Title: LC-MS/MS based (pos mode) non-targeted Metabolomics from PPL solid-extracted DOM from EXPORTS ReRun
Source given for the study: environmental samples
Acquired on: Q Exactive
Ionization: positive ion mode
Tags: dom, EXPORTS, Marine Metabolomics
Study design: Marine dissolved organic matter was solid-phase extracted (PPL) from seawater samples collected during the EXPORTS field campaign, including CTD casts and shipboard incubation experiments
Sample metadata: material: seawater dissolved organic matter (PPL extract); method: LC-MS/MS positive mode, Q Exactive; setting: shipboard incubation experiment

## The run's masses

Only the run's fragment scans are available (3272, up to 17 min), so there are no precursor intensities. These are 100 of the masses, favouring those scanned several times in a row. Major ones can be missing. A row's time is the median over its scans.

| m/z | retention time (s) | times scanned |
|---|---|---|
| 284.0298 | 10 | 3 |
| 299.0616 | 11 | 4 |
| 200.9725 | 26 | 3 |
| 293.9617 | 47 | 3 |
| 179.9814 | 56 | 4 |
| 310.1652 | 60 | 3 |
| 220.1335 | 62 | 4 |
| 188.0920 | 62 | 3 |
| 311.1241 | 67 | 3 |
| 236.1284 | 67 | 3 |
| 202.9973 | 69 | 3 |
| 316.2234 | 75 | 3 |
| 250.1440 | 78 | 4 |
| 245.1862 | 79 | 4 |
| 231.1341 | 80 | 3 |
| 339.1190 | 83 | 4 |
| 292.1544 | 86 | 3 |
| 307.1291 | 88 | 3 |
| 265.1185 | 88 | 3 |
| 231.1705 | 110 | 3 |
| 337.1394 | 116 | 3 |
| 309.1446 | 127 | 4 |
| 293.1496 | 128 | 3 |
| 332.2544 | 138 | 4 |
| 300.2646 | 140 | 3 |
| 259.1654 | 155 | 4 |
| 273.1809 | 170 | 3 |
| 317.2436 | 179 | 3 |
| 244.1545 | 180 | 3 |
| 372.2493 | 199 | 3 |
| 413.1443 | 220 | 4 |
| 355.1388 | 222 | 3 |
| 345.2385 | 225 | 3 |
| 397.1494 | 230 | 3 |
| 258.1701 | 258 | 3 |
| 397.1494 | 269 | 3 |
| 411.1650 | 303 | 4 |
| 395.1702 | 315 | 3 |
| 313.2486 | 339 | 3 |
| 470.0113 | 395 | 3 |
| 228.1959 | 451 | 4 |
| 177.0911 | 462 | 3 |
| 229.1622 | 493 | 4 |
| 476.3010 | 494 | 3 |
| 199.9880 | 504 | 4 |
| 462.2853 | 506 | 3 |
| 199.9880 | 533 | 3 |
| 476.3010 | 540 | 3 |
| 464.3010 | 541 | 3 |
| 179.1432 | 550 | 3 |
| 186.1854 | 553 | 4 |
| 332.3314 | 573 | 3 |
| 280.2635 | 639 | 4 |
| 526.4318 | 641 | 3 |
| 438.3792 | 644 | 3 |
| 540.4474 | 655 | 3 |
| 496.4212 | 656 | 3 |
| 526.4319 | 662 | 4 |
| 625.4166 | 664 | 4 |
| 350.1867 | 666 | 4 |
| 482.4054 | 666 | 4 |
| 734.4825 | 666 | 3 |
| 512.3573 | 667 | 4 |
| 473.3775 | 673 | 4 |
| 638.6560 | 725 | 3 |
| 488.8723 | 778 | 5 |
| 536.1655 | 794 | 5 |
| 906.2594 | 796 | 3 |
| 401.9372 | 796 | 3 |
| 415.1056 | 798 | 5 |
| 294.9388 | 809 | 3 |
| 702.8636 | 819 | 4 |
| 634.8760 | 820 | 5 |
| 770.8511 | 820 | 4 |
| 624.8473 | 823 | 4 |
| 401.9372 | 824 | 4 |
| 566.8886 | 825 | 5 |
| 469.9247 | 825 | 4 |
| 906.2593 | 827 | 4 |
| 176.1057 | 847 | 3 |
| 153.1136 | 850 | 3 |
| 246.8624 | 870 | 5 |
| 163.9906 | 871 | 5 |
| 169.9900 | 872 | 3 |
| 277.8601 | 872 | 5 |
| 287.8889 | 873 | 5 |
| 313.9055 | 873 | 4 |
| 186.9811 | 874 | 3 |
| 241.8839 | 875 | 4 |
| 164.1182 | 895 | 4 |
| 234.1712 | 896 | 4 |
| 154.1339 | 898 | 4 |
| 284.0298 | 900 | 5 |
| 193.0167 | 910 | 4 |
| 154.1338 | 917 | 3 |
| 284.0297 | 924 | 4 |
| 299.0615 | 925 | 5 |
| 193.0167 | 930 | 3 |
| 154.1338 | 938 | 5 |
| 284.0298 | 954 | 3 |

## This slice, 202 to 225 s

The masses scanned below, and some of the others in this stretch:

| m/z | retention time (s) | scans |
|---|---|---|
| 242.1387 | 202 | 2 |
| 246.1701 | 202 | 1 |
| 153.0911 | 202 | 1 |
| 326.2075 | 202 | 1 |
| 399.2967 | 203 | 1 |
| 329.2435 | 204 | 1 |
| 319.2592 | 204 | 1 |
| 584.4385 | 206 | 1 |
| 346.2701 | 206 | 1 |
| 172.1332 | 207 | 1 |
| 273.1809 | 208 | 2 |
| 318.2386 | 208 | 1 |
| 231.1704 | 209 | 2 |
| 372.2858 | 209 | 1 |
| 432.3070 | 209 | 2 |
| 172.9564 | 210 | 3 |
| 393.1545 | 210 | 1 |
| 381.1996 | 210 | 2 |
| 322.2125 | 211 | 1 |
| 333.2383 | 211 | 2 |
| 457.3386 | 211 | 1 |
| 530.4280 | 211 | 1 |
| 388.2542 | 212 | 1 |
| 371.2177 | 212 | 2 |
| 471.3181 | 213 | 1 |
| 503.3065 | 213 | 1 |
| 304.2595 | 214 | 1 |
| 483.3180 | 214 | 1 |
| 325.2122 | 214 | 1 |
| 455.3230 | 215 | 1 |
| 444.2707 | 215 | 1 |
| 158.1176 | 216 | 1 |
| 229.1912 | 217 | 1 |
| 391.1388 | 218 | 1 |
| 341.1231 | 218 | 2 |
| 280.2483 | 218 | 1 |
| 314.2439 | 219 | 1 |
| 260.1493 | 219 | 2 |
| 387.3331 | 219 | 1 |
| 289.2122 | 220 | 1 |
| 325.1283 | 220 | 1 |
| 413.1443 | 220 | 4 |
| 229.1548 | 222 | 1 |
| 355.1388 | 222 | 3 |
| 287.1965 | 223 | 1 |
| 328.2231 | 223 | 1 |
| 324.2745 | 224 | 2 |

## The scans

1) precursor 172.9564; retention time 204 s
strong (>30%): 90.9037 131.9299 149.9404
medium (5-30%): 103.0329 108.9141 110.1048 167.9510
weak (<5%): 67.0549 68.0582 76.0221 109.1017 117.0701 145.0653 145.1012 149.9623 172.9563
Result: Reads as inorganic or metal-containing ion. (p = 0.80)

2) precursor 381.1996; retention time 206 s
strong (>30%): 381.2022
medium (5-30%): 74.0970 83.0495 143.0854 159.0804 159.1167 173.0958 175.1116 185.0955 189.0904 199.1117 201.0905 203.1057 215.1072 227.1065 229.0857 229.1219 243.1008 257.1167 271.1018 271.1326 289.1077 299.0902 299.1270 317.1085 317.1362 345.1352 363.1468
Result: Tentative composition C17H30N2NaO6+. This ion alone may not settle the call. (p = 0.68).
Peak formulas, by exact mass: 74.0970 C4H12N+ | 83.0495 C5H7O+ | 143.0854 C11H11+ | 159.0804 C11H11O+ | 159.1167 C12H15+ | 173.0958 C12H13O+ | 175.1116 C12H15O+ | 199.1117 C14H15O+ | 203.1057 C11H16NaO2+ (loss of C6H14N2O4) | 215.1072 C14H15O2+ | 227.1065 C15H15O2+ | 229.0857 C14H13O3+ | 381.2022 precursor

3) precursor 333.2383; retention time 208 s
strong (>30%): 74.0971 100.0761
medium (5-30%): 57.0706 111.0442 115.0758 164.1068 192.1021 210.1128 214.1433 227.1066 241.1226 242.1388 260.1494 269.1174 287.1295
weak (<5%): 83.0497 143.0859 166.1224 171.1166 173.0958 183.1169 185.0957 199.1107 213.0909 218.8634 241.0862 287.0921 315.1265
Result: Tentative composition C16H33N2O5+. (p = 0.67).
Peak formulas, by exact mass: 57.0706 C4H9+ | 74.0971 C4H12N+ | 100.0761 C5H10NO+ | 111.0442 C6H7O2+ | 115.0758 C6H11O2+ | 164.1068 C10H14NO+ | 260.1494 C12H22NO5+ (loss of C4H11N)

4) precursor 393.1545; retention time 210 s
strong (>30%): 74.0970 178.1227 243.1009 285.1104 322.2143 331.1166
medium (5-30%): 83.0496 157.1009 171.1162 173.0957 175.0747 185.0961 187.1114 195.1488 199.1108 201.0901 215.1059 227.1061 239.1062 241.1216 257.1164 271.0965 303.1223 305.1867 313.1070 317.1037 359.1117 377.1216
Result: Composition C20H25O8+; not identified further. A better scan would help confirm this.

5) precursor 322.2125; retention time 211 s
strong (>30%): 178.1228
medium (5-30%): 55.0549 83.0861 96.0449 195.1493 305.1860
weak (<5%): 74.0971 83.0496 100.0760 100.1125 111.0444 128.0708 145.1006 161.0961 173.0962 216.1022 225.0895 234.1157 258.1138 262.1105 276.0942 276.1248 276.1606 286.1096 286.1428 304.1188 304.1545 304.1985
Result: Tentative composition C17H28N3O3+. (p = 0.77).
Peak formulas, by exact mass: 55.0549 C4H7+ | 74.0971 C4H12N+ | 83.0861 C6H11+ | 96.0449 C5H6NO+ | 178.1228 C11H16NO+ (loss of C6H12N2O2) | 195.1493 C11H19N2O+ (loss of C6H9NO2) | 305.1860 C17H25N2O3+ (loss of NH3)

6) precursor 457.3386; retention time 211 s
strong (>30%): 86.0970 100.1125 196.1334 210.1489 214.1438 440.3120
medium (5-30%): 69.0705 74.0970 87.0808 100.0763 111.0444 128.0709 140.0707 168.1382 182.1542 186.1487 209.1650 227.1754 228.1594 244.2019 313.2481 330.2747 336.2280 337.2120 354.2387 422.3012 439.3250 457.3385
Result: Ion C23H45N4O5+, likely [M+H]+ of C23H44N4O5; structure open. (p = 0.87).
Peak formulas, by exact mass: 69.0705 C5H9+ | 74.0970 C4H12N+ | 86.0970 C5H12N+ | 87.0808 C5H11O+ | 100.0763 C5H10NO+ | 100.1125 C6H14N+ | 111.0444 C6H7O2+ | 128.0709 C6H10NO2+ | 140.0707 C7H10NO2+ | 168.1382 C10H18NO+ | 182.1542 C11H20NO+ | 186.1487 C10H20NO2+ | 196.1334 C11H18NO2+ | 209.1650 C12H21N2O+ | 210.1489 C12H20NO2+ | 214.1438 C11H20NO3+ | 227.1754 C12H23N2O2+ | 228.1594 C12H22NO3+ | 244.2019 C12H26N3O2+ | 440.3120 C23H42N3O5+ (loss of NH3) | 457.3385 precursor

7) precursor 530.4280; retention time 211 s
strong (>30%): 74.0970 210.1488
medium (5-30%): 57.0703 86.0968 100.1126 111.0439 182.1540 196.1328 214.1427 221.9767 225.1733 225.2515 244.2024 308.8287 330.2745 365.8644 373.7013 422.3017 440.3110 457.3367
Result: Fragments with one fitting formula: 100.1126 C6H14N+, 86.0968 C5H12N+, 74.0970 C4H12N+, 57.0703 C4H9+.

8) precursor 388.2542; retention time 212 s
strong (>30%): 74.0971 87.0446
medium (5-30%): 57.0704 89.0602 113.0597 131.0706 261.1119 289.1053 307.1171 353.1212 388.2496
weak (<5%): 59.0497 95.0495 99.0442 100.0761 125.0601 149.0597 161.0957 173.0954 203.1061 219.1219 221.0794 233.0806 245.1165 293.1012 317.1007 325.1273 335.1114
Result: Tentative composition C16H38NO9+. (p = 0.80).
Peak formulas, by exact mass: 57.0704 C4H9+ | 59.0497 C3H7O+ | 87.0446 C4H7O2+ | 89.0602 C4H9O2+ | 113.0597 C6H9O2+ | 131.0706 C6H11O3+

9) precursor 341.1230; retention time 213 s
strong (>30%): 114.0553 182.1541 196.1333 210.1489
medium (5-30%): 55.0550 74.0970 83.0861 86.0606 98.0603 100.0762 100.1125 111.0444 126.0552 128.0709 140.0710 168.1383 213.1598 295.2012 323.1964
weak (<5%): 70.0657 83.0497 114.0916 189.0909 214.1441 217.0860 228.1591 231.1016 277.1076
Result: Tentative composition C16H21O8+. A better scan would help confirm this. Some main peaks are unassigned, so the spectrum may be mixed.

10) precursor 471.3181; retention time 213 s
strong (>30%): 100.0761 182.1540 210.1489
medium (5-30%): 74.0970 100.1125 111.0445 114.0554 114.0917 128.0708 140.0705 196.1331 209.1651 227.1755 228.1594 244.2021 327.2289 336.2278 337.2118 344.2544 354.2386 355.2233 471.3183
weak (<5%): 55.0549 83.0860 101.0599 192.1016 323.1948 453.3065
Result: Ion C23H43N4O6+, likely [M+H]+ of C23H42N4O6; structure open. (p = 0.87).
Peak formulas, by exact mass: 74.0970 C4H12N+ | 83.0860 C6H11+ | 100.0761 C5H10NO+ | 100.1125 C6H14N+ | 111.0445 C6H7O2+ | 114.0554 C5H8NO2+ | 114.0917 C6H12NO+ | 128.0708 C6H10NO2+ | 140.0705 C7H10NO2+ | 182.1540 C11H20NO+ | 196.1331 C11H18NO2+ | 209.1651 C12H21N2O+ | 210.1489 C12H20NO2+ | 227.1755 C12H23N2O2+ | 228.1594 C12H22NO3+ | 244.2021 C12H26N3O2+ | 327.2289 C17H31N2O4+ (loss of C6H12N2O2) | 355.2233 C18H31N2O5+ (loss of C5H12N2O) | 471.3183 precursor

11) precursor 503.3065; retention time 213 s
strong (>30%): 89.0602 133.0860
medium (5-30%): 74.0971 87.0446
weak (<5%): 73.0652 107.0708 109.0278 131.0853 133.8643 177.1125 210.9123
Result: [M+H]+ of C22H46O12, probably undecaethylene glycol, OCCOCCOCCOCCOCCOCCOCCOCCOCCOCCOCCO. (p = 0.85).
Peak formulas, by exact mass: 87.0446 C4H7O2+ | 89.0602 C4H9O2+ (*CCOCCO) | 133.0860 C6H13O3+ (*CCOCCOCCO)
Possible structures for C22H46O12 [M+H]+ (probability): undecaethylene glycol, OCCOCCOCCOCCOCCOCCOCCOCCOCCOCCOCCO: 85% | none of these: 15%

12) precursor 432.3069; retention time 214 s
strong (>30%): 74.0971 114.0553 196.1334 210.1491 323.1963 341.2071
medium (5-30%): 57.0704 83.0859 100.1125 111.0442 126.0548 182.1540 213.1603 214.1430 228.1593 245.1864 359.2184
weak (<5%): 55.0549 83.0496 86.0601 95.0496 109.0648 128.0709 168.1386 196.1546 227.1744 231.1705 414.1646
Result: Tentative composition C21H42N3O6+. (p = 0.58).
Peak formulas, by exact mass: 55.0549 C4H7+ | 57.0704 C4H9+ | 74.0971 C4H12N+ | 83.0859 C6H11+ | 100.1125 C6H14N+ | 111.0442 C6H7O2+ | 114.0553 C5H8NO2+ | 126.0548 C6H8NO2+ | 128.0709 C6H10NO2+ | 168.1386 C10H18NO+ | 182.1540 C11H20NO+ | 196.1334 C11H18NO2+ | 210.1491 C12H20NO2+ | 213.1603 C11H21N2O2+ | 228.1593 C12H22NO3+ | 231.1705 C11H23N2O3+ | 245.1864 C12H25N2O3+ (loss of C9H17NO3) | 359.2184 C17H31N2O6+ (loss of C4H11N)

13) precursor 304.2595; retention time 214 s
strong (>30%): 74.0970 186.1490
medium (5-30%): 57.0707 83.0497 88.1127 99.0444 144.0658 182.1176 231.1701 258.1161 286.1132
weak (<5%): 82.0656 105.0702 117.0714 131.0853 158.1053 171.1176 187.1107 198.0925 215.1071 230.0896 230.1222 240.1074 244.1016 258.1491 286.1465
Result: Fragments with one fitting formula: 99.0444 C5H7O2+, 88.1127 C5H14N+, 83.0497 C5H7O+, 74.0970 C4H12N+. Tentative formulas, best first: C15H34N3O3+, score 0.29.

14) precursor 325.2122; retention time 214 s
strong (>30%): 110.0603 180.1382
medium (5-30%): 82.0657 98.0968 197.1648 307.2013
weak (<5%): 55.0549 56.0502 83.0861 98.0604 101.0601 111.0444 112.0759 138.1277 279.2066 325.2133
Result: Composition C17H29N2O4+; not identified further. (p = 0.99).
Peak formulas, by exact mass: 56.0502 C3H6N+ | 82.0657 C5H8N+ | 98.0968 C6H12N+ | 110.0603 C6H8NO+ | 138.1277 C9H16N+ (loss of C8H13NO4) | 180.1382 C11H18NO+ (loss of C6H11NO3) | 197.1648 C11H21N2O+ (loss of C6H8O3) | 325.2133 precursor

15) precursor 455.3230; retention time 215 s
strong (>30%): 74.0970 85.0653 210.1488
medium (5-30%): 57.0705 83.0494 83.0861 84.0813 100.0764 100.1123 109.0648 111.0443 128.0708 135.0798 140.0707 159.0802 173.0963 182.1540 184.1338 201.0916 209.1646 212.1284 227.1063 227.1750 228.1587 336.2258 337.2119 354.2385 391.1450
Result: Tentative composition C23H43N4O5+. This ion alone may not settle the call. (p = 0.75).
Peak formulas, by exact mass: 57.0705 C4H9+ | 74.0970 C4H12N+ | 83.0494 C5H7O+ | 83.0861 C6H11+ | 84.0813 C5H10N+ | 85.0653 C5H9O+ | 100.0764 C5H10NO+ | 100.1123 C6H14N+ | 109.0648 C7H9O+ | 111.0443 C6H7O2+ | 128.0708 C6H10NO2+ | 140.0707 C7H10NO2+ | 159.0802 C11H11O+ | 173.0963 C12H13O+ | 182.1540 C11H20NO+ | 184.1338 C10H18NO2+ | 201.0916 C13H13O2+ | 209.1646 C12H21N2O+ | 210.1488 C12H20NO2+ | 212.1284 C11H18NO3+

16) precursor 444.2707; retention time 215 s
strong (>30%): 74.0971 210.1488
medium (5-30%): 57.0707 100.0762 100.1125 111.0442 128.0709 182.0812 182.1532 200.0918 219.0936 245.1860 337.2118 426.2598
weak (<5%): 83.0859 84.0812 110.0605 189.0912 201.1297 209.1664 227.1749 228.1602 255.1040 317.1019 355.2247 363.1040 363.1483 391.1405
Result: Tentative composition C21H38N3O7+. (p = 0.54).
Peak formulas, by exact mass: 57.0707 C4H9+ | 74.0971 C4H12N+ | 100.0762 C5H10NO+ | 100.1125 C6H14N+ | 111.0442 C6H7O2+ | 128.0709 C6H10NO2+ | 182.0812 C9H12NO3+ | 200.0918 C9H14NO4+ | 210.1488 C12H20NO2+ | 228.1602 C12H22NO3+ | 245.1860 C12H25N2O3+ (loss of C9H13NO4)

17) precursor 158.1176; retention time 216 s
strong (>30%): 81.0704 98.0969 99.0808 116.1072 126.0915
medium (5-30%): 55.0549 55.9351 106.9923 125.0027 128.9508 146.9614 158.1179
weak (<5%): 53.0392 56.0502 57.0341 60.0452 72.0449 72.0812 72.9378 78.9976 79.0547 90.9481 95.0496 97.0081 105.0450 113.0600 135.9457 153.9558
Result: Ion C8H16NO2+, likely [M+H]+ of C8H15NO2; structure open. (p = 0.85).
Peak formulas, by exact mass: 55.0549 C4H7+ (loss of C4H9NO2) | 81.0704 C6H9+ (loss of C2H7NO2) | 98.0969 C6H12N+ (loss of C2H4O2) | 99.0808 C6H11O+ (loss of C2H5NO) | 116.1072 C6H14NO+ (loss of C2H2O) | 126.0915 C7H12NO+ (loss of CH4O) | 158.1179 precursor
Possible structures for C8H15NO2 [M+H]+ (probability): N-(6-oxohexyl)acetamide, CC(=O)NCCCCCC=O: 34% | N-(5-oxohexyl)acetamide, CC(=O)CCCCNC(C)=O: 6% | none of these: 60%

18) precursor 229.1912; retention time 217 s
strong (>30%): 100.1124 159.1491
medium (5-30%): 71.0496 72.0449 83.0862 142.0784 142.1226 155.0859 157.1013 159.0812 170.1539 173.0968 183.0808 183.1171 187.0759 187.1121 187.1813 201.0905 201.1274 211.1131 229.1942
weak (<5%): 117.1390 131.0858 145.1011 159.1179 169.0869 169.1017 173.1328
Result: [M+H]+ of C12H24N2O2; a weak lead is N-(6-acetamidohexyl)butanamide, CCCC(=O)NCCCCCCNC(C)=O or something close to it. (p = 0.51).
Peak formulas, by exact mass: 71.0496 C4H7O+ (loss of C8H18N2O) | 72.0449 C3H6NO+ (loss of C9H19NO) | 83.0862 C6H11+ (loss of C6H14N2O2) | 100.1124 C6H14N+ (loss of C6H11NO2) | 117.1390 C6H17N2+ (loss of C6H8O2) | 142.1226 C8H16NO+ (loss of C4H9NO) | 159.1491 C8H19N2O+ (loss of C4H6O) | 170.1539 C10H20NO+ (loss of C2H5NO) | 187.1813 C10H23N2O+ (loss of C2H2O) | 229.1942 precursor
Possible structures for C12H24N2O2 [M+H]+ (probability): N-(6-acetamidohexyl)butanamide, CCCC(=O)NCCCCCCNC(C)=O: 17% | none of these: 83%

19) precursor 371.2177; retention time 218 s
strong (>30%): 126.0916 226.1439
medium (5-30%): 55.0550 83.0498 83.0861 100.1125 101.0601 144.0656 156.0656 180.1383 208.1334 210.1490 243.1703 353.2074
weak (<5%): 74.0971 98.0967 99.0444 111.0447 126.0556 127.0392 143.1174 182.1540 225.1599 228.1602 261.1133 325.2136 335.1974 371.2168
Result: Ion C18H31N2O6+, likely [M+H]+ of C18H30N2O6; structure open. (p = 0.86).
Peak formulas, by exact mass: 55.0550 C4H7+ | 74.0971 C4H12N+ | 83.0498 C5H7O+ | 83.0861 C6H11+ | 98.0967 C6H12N+ | 100.1125 C6H14N+ | 101.0601 C5H9O2+ | 126.0556 C6H8NO2+ | 126.0916 C7H12NO+ | 127.0392 C6H7O3+ | 144.0656 C6H10NO3+ | 156.0656 C7H10NO3+ | 180.1383 C11H18NO+ (loss of C7H13NO5) | 208.1334 C12H18NO2+ (loss of C6H13NO4) | 210.1490 C12H20NO2+ (loss of C6H11NO4) | 226.1439 C12H20NO3+ (loss of C6H11NO3) | 243.1703 C12H23N2O3+ (loss of C6H8O3) | 353.2074 C18H29N2O5+ (loss of H2O) | 371.2168 precursor

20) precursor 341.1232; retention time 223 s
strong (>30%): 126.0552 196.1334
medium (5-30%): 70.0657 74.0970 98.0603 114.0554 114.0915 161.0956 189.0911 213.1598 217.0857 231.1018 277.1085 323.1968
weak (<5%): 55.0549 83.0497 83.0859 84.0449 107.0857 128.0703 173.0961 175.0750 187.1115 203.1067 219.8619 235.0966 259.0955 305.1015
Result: Tentative composition C16H21O8+. A better scan would help confirm this. Some main peaks are unassigned, so the spectrum may be mixed.

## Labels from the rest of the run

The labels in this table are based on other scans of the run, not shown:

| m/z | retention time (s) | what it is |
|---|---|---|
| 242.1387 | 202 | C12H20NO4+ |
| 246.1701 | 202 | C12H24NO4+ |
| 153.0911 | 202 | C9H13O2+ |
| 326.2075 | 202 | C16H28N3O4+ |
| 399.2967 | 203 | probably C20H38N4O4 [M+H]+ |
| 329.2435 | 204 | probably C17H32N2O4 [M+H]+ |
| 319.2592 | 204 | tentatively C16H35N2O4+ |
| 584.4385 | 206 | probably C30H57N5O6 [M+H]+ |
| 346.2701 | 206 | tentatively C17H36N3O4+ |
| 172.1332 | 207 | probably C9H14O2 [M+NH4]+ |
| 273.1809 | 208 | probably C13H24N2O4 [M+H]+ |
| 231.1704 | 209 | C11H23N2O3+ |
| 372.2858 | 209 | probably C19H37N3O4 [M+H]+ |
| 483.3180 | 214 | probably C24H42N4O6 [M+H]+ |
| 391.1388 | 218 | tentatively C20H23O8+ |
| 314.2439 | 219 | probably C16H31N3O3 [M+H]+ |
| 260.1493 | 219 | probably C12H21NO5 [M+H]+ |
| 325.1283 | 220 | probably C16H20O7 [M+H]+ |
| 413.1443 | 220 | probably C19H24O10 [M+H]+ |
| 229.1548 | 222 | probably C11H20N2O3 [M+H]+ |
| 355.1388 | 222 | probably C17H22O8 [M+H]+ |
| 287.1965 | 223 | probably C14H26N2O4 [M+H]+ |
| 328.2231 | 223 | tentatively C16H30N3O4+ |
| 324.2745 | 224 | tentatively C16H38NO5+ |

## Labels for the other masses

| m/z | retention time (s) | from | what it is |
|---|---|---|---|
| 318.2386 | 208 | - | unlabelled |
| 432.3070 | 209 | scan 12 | tentatively C21H42N3O6+ |
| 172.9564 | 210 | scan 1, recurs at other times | probably an inorganic or metal-containing ion (perhaps background, or a peak's tail) |
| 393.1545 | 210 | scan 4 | probably C20H25O8+ |
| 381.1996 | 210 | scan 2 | tentatively C17H30N2NaO6+ |
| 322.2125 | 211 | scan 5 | tentatively C17H28N3O3+ |
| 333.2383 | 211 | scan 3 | tentatively C16H33N2O5+ |
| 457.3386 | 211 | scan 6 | probably C23H44N4O5 [M+H]+ |
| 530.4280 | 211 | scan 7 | unlabelled |
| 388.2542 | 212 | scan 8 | tentatively C16H38NO9+ |
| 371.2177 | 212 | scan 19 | probably C18H30N2O6 [M+H]+ |
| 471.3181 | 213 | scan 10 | probably C23H42N4O6 [M+H]+ |
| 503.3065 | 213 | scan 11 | likely undecaethylene glycol, C22H46O12 [M+H]+, usually a lab contaminant |
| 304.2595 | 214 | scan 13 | unlabelled |
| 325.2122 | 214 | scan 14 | C17H29N2O4+ |
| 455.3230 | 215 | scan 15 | tentatively C23H43N4O5+ |
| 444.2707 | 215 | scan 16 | tentatively C21H38N3O7+ |
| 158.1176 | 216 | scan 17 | probably C8H15NO2 [M+H]+ |
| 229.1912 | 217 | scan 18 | tentatively N-(6-acetamidohexyl)butanamide or an isomer, C12H24N2O2 [M+H]+ |
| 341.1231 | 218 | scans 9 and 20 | tentatively C16H21O8+ (the spectrum may be mixed) |
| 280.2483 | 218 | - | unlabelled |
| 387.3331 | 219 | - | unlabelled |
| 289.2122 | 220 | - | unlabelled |